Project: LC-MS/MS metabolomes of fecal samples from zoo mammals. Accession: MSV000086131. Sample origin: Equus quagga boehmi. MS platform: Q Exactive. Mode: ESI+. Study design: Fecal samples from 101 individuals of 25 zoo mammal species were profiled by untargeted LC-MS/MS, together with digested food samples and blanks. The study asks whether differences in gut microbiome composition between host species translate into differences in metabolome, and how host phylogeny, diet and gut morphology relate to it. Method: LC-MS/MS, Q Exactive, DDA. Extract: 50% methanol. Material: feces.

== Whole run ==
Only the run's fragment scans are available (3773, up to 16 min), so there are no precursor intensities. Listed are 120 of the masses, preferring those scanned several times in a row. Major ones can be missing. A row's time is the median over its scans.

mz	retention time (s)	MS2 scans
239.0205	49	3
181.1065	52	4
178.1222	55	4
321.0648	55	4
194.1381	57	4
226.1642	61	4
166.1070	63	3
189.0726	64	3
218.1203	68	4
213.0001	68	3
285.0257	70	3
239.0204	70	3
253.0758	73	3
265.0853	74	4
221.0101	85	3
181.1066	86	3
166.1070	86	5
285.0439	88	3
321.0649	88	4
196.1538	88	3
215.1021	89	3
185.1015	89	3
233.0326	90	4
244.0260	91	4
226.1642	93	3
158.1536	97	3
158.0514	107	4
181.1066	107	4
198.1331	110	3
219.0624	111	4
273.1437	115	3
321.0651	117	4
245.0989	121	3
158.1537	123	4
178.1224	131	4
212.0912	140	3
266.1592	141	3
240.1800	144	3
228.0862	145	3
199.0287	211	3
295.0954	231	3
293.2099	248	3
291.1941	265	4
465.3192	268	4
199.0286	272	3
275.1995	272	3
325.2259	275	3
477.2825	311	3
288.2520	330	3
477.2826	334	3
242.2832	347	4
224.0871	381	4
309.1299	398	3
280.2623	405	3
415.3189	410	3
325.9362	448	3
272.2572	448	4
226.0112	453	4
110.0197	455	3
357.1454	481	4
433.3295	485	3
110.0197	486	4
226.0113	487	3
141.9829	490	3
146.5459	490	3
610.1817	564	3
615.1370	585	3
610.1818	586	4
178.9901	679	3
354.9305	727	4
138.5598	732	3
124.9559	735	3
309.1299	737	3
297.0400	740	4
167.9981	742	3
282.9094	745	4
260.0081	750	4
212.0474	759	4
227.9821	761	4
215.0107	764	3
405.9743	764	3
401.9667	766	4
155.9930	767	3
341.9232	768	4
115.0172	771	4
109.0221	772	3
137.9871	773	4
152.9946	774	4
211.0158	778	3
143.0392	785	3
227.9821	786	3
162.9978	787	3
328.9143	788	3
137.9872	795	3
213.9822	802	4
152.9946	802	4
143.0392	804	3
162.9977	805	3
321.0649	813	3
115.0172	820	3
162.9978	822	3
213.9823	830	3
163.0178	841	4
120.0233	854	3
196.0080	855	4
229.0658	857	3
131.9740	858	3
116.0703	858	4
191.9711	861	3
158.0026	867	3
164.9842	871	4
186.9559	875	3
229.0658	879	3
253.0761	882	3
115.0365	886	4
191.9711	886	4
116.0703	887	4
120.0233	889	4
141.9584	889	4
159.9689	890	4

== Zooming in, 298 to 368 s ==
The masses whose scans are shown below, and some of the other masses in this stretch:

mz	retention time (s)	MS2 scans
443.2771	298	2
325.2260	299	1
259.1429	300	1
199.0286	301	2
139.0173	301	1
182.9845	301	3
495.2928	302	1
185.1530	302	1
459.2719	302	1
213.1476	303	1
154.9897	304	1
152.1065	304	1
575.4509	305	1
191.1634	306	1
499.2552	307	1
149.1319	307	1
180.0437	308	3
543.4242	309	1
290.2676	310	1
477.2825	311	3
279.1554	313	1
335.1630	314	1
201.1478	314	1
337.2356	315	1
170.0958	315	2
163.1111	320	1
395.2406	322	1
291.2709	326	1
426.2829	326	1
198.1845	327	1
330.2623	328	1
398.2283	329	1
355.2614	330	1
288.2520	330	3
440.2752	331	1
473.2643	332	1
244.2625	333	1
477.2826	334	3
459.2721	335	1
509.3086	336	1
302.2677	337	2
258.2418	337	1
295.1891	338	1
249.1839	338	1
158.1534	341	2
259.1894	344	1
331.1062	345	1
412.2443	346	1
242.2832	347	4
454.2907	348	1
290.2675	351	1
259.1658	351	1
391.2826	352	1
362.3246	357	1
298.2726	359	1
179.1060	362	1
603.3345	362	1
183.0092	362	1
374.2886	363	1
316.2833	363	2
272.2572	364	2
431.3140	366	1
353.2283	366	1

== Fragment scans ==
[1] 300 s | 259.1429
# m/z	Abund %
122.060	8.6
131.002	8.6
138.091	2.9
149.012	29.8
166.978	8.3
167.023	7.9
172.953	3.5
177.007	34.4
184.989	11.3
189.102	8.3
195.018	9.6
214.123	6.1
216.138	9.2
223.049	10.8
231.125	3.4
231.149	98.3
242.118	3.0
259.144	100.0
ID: Ion formula probably C15H19N2O2+. Confidence 0.73.
Assigned peaks: m/z 122.060 C7H8NO+ (loss of C8H11NO) | m/z 189.102 C11H13N2O+ (loss of C4H6O) | m/z 214.123 C14H16NO+ (loss of CH3NO) | m/z 216.138 C14H18NO+ (loss of HNCO) | m/z 231.149 C14H19N2O+ (loss of CO) | m/z 259.144 precursor

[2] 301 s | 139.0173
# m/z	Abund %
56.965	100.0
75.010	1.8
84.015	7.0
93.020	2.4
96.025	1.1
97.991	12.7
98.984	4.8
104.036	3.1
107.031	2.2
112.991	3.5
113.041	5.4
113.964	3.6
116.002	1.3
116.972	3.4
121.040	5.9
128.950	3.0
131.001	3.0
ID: Likely calcium adduct ion: CaC4H7N2O+. Confidence 0.92.

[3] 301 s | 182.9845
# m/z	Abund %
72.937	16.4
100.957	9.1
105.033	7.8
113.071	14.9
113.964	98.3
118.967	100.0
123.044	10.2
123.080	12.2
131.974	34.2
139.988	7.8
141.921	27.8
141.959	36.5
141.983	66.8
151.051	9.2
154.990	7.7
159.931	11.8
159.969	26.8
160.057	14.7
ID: Likely inorganic or metal-containing ion. Confidence 0.80.

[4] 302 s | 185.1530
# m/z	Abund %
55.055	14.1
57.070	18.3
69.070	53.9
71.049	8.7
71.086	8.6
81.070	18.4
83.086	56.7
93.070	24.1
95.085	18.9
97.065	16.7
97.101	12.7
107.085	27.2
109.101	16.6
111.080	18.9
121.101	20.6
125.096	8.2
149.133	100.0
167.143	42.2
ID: [M+H]+ of C11H20O2; probably delta-Undecalactone, CCCCCCC1CCCC(=O)O1 or a near isomer. Confidence 0.80.
Assigned peaks: m/z 55.055 C4H7+ (loss of C7H14O2) | m/z 57.070 C4H9+ (loss of C7H12O2) | m/z 69.070 C5H9+ (loss of C6H12O2) | m/z 71.049 C4H7O+ (loss of C7H14O) | m/z 71.086 C5H11+ (loss of C6H10O2) | m/z 81.070 C6H9+ (loss of C5H12O2) | m/z 83.086 C6H11+ (loss of C5H10O2) | m/z 93.070 C7H9+ | m/z 95.085 C7H11+ (loss of C4H10O2) | m/z 97.065 C6H9O+ (loss of C5H12O) | m/z 97.101 C7H13+ (loss of C4H8O2) | m/z 107.085 C8H11+ | m/z 109.101 C8H13+ (loss of C3H8O2) | m/z 111.080 C7H11O+ (loss of C4H10O) | m/z 121.101 C9H13+ | m/z 125.096 C8H13O+ (loss of C3H8O) | m/z 149.133 C11H17+ (loss of 2 H2O) | m/z 167.143 C11H19O+ (loss of H2O)
Ranked candidates: 31% delta-Undecalactone, CCCCCCC1CCCC(=O)O1 as [M+H]+ | 6% 11-hydroxyundecanoic acid, O=C(O)CCCCCCCCCCO as [M+H-H2O]+ | 4% CCCCCCC1(C)CCC(=O)O1 as [M+H]+ | 59% not listed

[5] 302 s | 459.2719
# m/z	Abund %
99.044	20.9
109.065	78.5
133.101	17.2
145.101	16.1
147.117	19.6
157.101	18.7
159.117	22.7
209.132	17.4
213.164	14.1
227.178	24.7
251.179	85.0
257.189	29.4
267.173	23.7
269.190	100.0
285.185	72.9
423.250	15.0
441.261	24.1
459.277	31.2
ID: Likely formula C27H38O6 ([M+H]+, ion C27H39O6+). Confidence 0.78.
Assigned peaks: m/z 99.044 C5H7O2+ | m/z 109.065 C7H9O+ | m/z 133.101 C10H13+ | m/z 145.101 C11H13+ | m/z 147.117 C11H15+ | m/z 157.101 C12H13+ | m/z 159.117 C12H15+ | m/z 209.132 C16H17+ | m/z 213.164 C16H21+ | m/z 227.178 C17H23+ | m/z 251.179 C19H23+ | m/z 269.190 C19H25O+ (loss of C8H14O5) | m/z 285.185 C19H25O2+ (loss of C8H14O4) | m/z 459.277 precursor

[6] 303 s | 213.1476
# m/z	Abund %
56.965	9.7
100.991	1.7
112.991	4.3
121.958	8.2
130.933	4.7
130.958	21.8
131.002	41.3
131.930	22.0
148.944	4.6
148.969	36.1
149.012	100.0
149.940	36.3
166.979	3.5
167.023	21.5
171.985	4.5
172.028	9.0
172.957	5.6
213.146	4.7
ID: Composition C12H21O3+; not identified further. A better scan would help confirm this. Much of the strong signal is not assigned to this ion.

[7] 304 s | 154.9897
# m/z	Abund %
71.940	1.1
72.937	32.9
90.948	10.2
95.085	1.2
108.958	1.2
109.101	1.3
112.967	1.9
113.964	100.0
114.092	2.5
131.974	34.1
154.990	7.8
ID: Likely inorganic or metal-containing ion. Confidence 0.80.

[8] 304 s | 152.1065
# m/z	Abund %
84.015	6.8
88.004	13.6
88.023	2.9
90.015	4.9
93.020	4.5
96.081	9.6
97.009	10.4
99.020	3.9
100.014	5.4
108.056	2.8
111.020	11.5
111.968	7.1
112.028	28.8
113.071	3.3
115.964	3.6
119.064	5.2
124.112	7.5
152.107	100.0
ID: Ion formula probably C9H14NO+. This spectrum alone may not be enough to confirm it.

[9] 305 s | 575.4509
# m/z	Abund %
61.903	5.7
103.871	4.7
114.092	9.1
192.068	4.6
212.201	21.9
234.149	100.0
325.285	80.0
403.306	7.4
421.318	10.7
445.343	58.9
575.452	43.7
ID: Likely formula C33H58N4O4 ([M+H]+, ion C33H59N4O4+). Confidence 0.71.
Assigned peaks: m/z 114.092 C6H12NO+ | m/z 212.201 C13H26NO+ | m/z 234.149 C14H20NO2+ | m/z 325.285 C19H37N2O2+ | m/z 403.306 C23H39N4O2+ (loss of C10H20O2) | m/z 421.318 C23H41N4O3+ (loss of C10H18O) | m/z 445.343 C27H45N2O3+ (loss of C6H14N2O) | m/z 575.452 precursor

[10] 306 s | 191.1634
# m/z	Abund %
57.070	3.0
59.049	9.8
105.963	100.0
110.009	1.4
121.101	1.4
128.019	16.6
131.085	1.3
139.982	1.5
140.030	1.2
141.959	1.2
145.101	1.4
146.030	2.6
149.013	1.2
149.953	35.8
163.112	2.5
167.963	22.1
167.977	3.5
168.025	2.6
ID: Ion formula probably C10H23O3+. This spectrum alone may not be enough to confirm it. Much of the strong signal is not assigned to this ion.

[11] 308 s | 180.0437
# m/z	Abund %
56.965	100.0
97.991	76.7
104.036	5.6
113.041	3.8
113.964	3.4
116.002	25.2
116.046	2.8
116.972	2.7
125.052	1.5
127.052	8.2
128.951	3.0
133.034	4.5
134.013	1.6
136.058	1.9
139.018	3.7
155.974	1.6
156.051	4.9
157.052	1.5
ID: Likely calcium adduct ion: CaC6H10N3O+. Confidence 0.94.

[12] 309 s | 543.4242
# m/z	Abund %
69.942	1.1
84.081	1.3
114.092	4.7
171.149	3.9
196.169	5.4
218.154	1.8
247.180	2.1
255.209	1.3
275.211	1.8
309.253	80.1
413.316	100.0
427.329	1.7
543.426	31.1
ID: Ranked ion formulas (unconfirmed): C32H55N4O3+ 0.18.

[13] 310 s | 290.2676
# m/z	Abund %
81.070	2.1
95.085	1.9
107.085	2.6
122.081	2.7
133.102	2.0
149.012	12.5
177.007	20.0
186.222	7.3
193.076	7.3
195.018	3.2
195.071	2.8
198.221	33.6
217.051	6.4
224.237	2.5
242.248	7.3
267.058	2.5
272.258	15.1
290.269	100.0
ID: Likely formula C16H35NO3 ([M+H]+, ion C16H36NO3+). Confidence 0.83.
Assigned peaks: m/z 81.070 C6H9+ | m/z 95.085 C7H11+ | m/z 107.085 C8H11+ | m/z 122.081 C4H12NO3+ (loss of C12H24) | m/z 186.222 C12H28N+ (loss of C4H8O3) | m/z 198.221 C13H28N+ (loss of C3H8O3) | m/z 224.237 C15H30N+ | m/z 242.248 C15H32NO+ (loss of CH4O2) | m/z 272.258 C16H34NO2+ (loss of H2O) | m/z 290.269 precursor
Ranked candidates for C16H35NO3 [M+H]+: 49% 2-(dodecylamino)-2-(hydroxymethyl)propane-1,3-diol, CCCCCCCCCCCCNC(CO)(CO)CO | 3% CCCCCCCCCCCCNCC(O)C(O)CO (in silico) | 48% not listed

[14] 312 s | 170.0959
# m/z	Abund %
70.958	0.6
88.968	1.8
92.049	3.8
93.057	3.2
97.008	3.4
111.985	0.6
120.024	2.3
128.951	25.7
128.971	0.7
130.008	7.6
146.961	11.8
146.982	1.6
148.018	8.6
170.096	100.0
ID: Ion formula probably C12H12N+.

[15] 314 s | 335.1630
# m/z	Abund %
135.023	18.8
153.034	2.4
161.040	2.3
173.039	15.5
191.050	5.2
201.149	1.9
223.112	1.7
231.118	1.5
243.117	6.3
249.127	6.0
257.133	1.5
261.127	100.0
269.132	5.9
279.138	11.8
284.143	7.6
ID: Ion formula probably C22H23O3+. Confidence 0.51.
Assigned peaks: m/z 243.117 C19H15+ (loss of C3H8O3) | m/z 249.127 C18H17O+ (loss of C4H6O2) | m/z 261.127 C19H17O+ (loss of C3H6O2) | m/z 269.132 C21H17+ | m/z 279.138 C19H19O2+ (loss of C3H4O)

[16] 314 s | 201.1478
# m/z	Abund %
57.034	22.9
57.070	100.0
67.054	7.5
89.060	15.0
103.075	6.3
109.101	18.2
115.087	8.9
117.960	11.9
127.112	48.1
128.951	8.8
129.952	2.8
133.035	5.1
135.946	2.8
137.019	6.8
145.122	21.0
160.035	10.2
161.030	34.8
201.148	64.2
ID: Composition C11H21O3+; not identified further. Confidence 1.00.
Assigned peaks: m/z 57.034 C3H5O+ (loss of C8H16O2) | m/z 57.070 C4H9+ (loss of C7H12O3) | m/z 67.054 C5H7+ (loss of C6H14O3) | m/z 103.075 C5H11O2+ (loss of C6H10O) | m/z 109.101 C8H13+ (loss of C3H8O3) | m/z 127.112 C8H15O+ (loss of C3H6O2) | m/z 145.122 C8H17O2+ (loss of C3H4O) | m/z 201.148 precursor

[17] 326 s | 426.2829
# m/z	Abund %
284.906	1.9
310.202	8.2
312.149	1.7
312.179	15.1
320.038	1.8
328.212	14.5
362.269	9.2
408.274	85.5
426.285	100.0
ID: Formula C23H39NO6 ([M+H]+), rings plus double bonds: 5. No structure assigned.
Assigned peaks: m/z 310.202 C17H28NO4+ (loss of C6H12O2) | m/z 312.179 C16H26NO5+ (loss of C7H14O) | m/z 328.212 C17H30NO5+ (loss of C6H10O) | m/z 362.269 C22H36NO3+ (loss of CH2O2 + H2O) | m/z 408.274 C23H38NO5+ (loss of H2O) | m/z 426.285 precursor

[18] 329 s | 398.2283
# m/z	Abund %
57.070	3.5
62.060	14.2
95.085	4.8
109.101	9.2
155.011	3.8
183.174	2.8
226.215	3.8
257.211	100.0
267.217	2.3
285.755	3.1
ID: Lipid: LPE 12:0 (C17H36NO7P, [M+H]+).
Assigned peaks: m/z 62.060 C2H8NO+ | m/z 95.085 C7H11+ | m/z 109.101 C8H13+ | m/z 257.211 C15H29O3+ (loss of C2H8NO4P)

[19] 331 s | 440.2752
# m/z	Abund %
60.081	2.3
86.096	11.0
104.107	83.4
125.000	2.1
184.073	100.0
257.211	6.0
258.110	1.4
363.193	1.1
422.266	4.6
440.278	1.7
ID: lysophosphatidylcholine; LPC 12:0; C20H42NO7P; [M+H]+.
Assigned peaks: m/z 86.096 C5H12N+ | m/z 104.107 C5H14NO+ | m/z 184.073 C5H15NO4P+ | m/z 257.211 C15H29O3+ (loss of C5H14NO4P) | m/z 422.266 C20H41NO6P+ (loss of H2O) | m/z 440.278 precursor

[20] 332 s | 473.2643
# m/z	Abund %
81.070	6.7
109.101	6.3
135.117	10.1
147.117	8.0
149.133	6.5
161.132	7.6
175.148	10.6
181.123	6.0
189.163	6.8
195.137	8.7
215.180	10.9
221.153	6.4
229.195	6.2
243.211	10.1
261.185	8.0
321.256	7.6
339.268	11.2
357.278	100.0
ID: Ion formula probably C24H42O7P+. Much of the strong signal is not assigned to this ion.

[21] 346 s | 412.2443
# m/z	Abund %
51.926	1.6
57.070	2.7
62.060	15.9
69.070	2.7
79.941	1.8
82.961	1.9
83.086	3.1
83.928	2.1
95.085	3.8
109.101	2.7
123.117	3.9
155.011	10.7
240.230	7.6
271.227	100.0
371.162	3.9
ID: Fragments are those of a lysophosphatidylethanolamine. Mass fits LPE 13:0, C18H38NO7P, as [M+H]+.
Assigned peaks: m/z 62.060 C2H8NO+ | m/z 155.011 C3H8O5P+ | m/z 271.227 C16H31O3+ (loss of C2H8NO4P)

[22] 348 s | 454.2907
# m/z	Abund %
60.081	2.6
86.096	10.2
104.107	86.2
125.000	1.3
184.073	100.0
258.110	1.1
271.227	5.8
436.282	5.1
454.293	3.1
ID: lysophosphatidylcholine; LPC 13:0; C21H44NO7P; [M+H]+.
Assigned peaks: m/z 86.096 C5H12N+ | m/z 104.107 C5H14NO+ | m/z 184.073 C5H15NO4P+ | m/z 271.227 C16H31O3+ (loss of C5H14NO4P) | m/z 436.282 C21H43NO6P+ (loss of H2O) | m/z 454.293 precursor

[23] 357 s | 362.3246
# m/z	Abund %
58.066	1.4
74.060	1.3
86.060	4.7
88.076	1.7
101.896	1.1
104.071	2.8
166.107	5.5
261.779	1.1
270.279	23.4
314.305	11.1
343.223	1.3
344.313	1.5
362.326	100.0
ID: Composition C20H44NO4+; not identified further. Confidence 0.97. Likely class: Organonitrogen compounds.
Assigned peaks: m/z 58.066 C3H8N+ | m/z 74.060 C3H8NO+ | m/z 86.060 C4H8NO+ | m/z 88.076 C4H10NO+ | m/z 104.071 C4H10NO2+ | m/z 166.107 C6H16NO4+ (loss of C14H28) | m/z 270.279 C17H36NO+ (loss of C3H8O3) | m/z 314.305 C19H40NO2+ (loss of CH4O2) | m/z 362.326 precursor

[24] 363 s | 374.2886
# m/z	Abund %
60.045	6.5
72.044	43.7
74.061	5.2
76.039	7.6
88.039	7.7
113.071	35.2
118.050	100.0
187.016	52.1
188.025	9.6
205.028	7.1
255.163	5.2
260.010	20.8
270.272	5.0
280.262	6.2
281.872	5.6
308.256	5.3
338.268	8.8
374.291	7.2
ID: Likely formula C20H39NO5 ([M+H]+, ion C20H40NO5+). Confidence 0.99.
Assigned peaks: m/z 60.045 C2H6NO+ | m/z 72.044 C3H6NO+ | m/z 74.061 C3H8NO+ | m/z 76.039 C2H6NO2+ | m/z 88.039 C3H6NO2+ | m/z 118.050 C4H8NO3+ | m/z 338.268 C20H36NO3+ (loss of 2 H2O) | m/z 374.291 precursor

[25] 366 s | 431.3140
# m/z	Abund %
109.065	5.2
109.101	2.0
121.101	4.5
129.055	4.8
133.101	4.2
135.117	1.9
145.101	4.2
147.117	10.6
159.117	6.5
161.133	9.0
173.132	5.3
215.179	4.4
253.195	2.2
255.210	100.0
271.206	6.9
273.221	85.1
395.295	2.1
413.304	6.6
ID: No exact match. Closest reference: Tigogenin, CC1CCC2(OC1)OC1CC3C4CCC5CC(O)CCC5(C)C4CCC3(C)C1C2C ([M+H]+ 417.3363), shifted by +13.9793 (+O -H2). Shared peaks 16, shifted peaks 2. Formula C27H42O4, [M+H]+. The formula is firmer than the structure.
Assigned peaks: m/z 109.065 C7H9O+ | m/z 109.101 C8H13+ | m/z 121.101 C9H13+ | m/z 133.101 C10H13+ | m/z 135.117 C10H15+ | m/z 145.101 C11H13+ | m/z 147.117 C11H15+ | m/z 159.117 C12H15+ | m/z 161.133 C12H17+ | m/z 173.132 C13H17+ | m/z 255.210 C19H27+ (loss of C8H16O4) | m/z 273.221 C19H29O+ (loss of C8H14O3)

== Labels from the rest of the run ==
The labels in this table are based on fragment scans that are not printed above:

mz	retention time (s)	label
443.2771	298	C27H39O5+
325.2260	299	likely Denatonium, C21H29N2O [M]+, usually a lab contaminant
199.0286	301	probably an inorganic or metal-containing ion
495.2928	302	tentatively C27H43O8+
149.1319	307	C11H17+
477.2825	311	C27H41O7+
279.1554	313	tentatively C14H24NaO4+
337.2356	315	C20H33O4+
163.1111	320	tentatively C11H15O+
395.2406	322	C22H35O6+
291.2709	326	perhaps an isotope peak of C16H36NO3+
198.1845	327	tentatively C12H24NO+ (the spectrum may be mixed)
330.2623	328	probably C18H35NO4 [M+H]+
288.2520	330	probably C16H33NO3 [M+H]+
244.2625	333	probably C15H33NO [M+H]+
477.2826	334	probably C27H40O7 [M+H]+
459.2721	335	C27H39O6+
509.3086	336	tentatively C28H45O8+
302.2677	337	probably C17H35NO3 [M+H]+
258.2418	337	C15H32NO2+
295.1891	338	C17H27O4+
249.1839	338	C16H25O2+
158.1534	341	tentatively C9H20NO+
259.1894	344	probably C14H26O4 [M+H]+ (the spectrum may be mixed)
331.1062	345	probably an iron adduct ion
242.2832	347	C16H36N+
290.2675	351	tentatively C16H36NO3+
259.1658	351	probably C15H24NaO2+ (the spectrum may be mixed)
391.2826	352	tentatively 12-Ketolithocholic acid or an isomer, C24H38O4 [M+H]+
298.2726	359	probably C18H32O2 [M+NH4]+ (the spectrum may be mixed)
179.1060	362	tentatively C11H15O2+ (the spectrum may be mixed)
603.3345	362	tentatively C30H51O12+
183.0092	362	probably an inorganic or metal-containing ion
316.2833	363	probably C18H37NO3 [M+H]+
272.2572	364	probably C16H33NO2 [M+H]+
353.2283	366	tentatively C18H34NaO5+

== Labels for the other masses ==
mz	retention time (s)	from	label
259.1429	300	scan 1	tentatively C15H19N2O2+
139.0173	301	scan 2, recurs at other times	probably a calcium adduct ion (perhaps background, or a peak's tail)
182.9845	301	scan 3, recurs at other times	probably an inorganic or metal-containing ion (perhaps background, or a peak's tail)
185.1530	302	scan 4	likely delta-Undecalactone or an isomer, C11H20O2 [M+H]+
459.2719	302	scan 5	probably C27H38O6 [M+H]+
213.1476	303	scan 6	probably C12H21O3+ (the spectrum may be mixed)
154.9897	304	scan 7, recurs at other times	probably an inorganic or metal-containing ion (perhaps background, or a peak's tail)
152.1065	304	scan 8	tentatively C9H14NO+
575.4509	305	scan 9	probably C33H58N4O4 [M+H]+
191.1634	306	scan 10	tentatively C10H23O3+ (the spectrum may be mixed)
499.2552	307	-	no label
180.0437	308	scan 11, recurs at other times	probably a calcium adduct ion (perhaps background, or a peak's tail)
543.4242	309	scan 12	no label
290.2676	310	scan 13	probably C16H35NO3 [M+H]+
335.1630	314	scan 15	tentatively C22H23O3+
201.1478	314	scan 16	C11H21O3+
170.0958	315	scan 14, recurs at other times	tentatively C12H12N+ (perhaps background, or a peak's tail)
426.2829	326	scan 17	probably C23H39NO6 [M+H]+
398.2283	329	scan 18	LPE 12:0, C17H36NO7P [M+H]+
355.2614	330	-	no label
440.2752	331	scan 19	LPC 12:0, C20H42NO7P [M+H]+
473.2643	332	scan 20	tentatively C24H42O7P+ (the spectrum may be mixed)
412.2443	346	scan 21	LPE 13:0, C18H38NO7P [M+H]+
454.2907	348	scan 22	LPC 13:0, C21H44NO7P [M+H]+
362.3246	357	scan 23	C20H44NO4+
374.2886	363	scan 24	probably C20H39NO5 [M+H]+
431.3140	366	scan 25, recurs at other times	probably C27H42O4 [M+H]+ (perhaps background, or a peak's tail)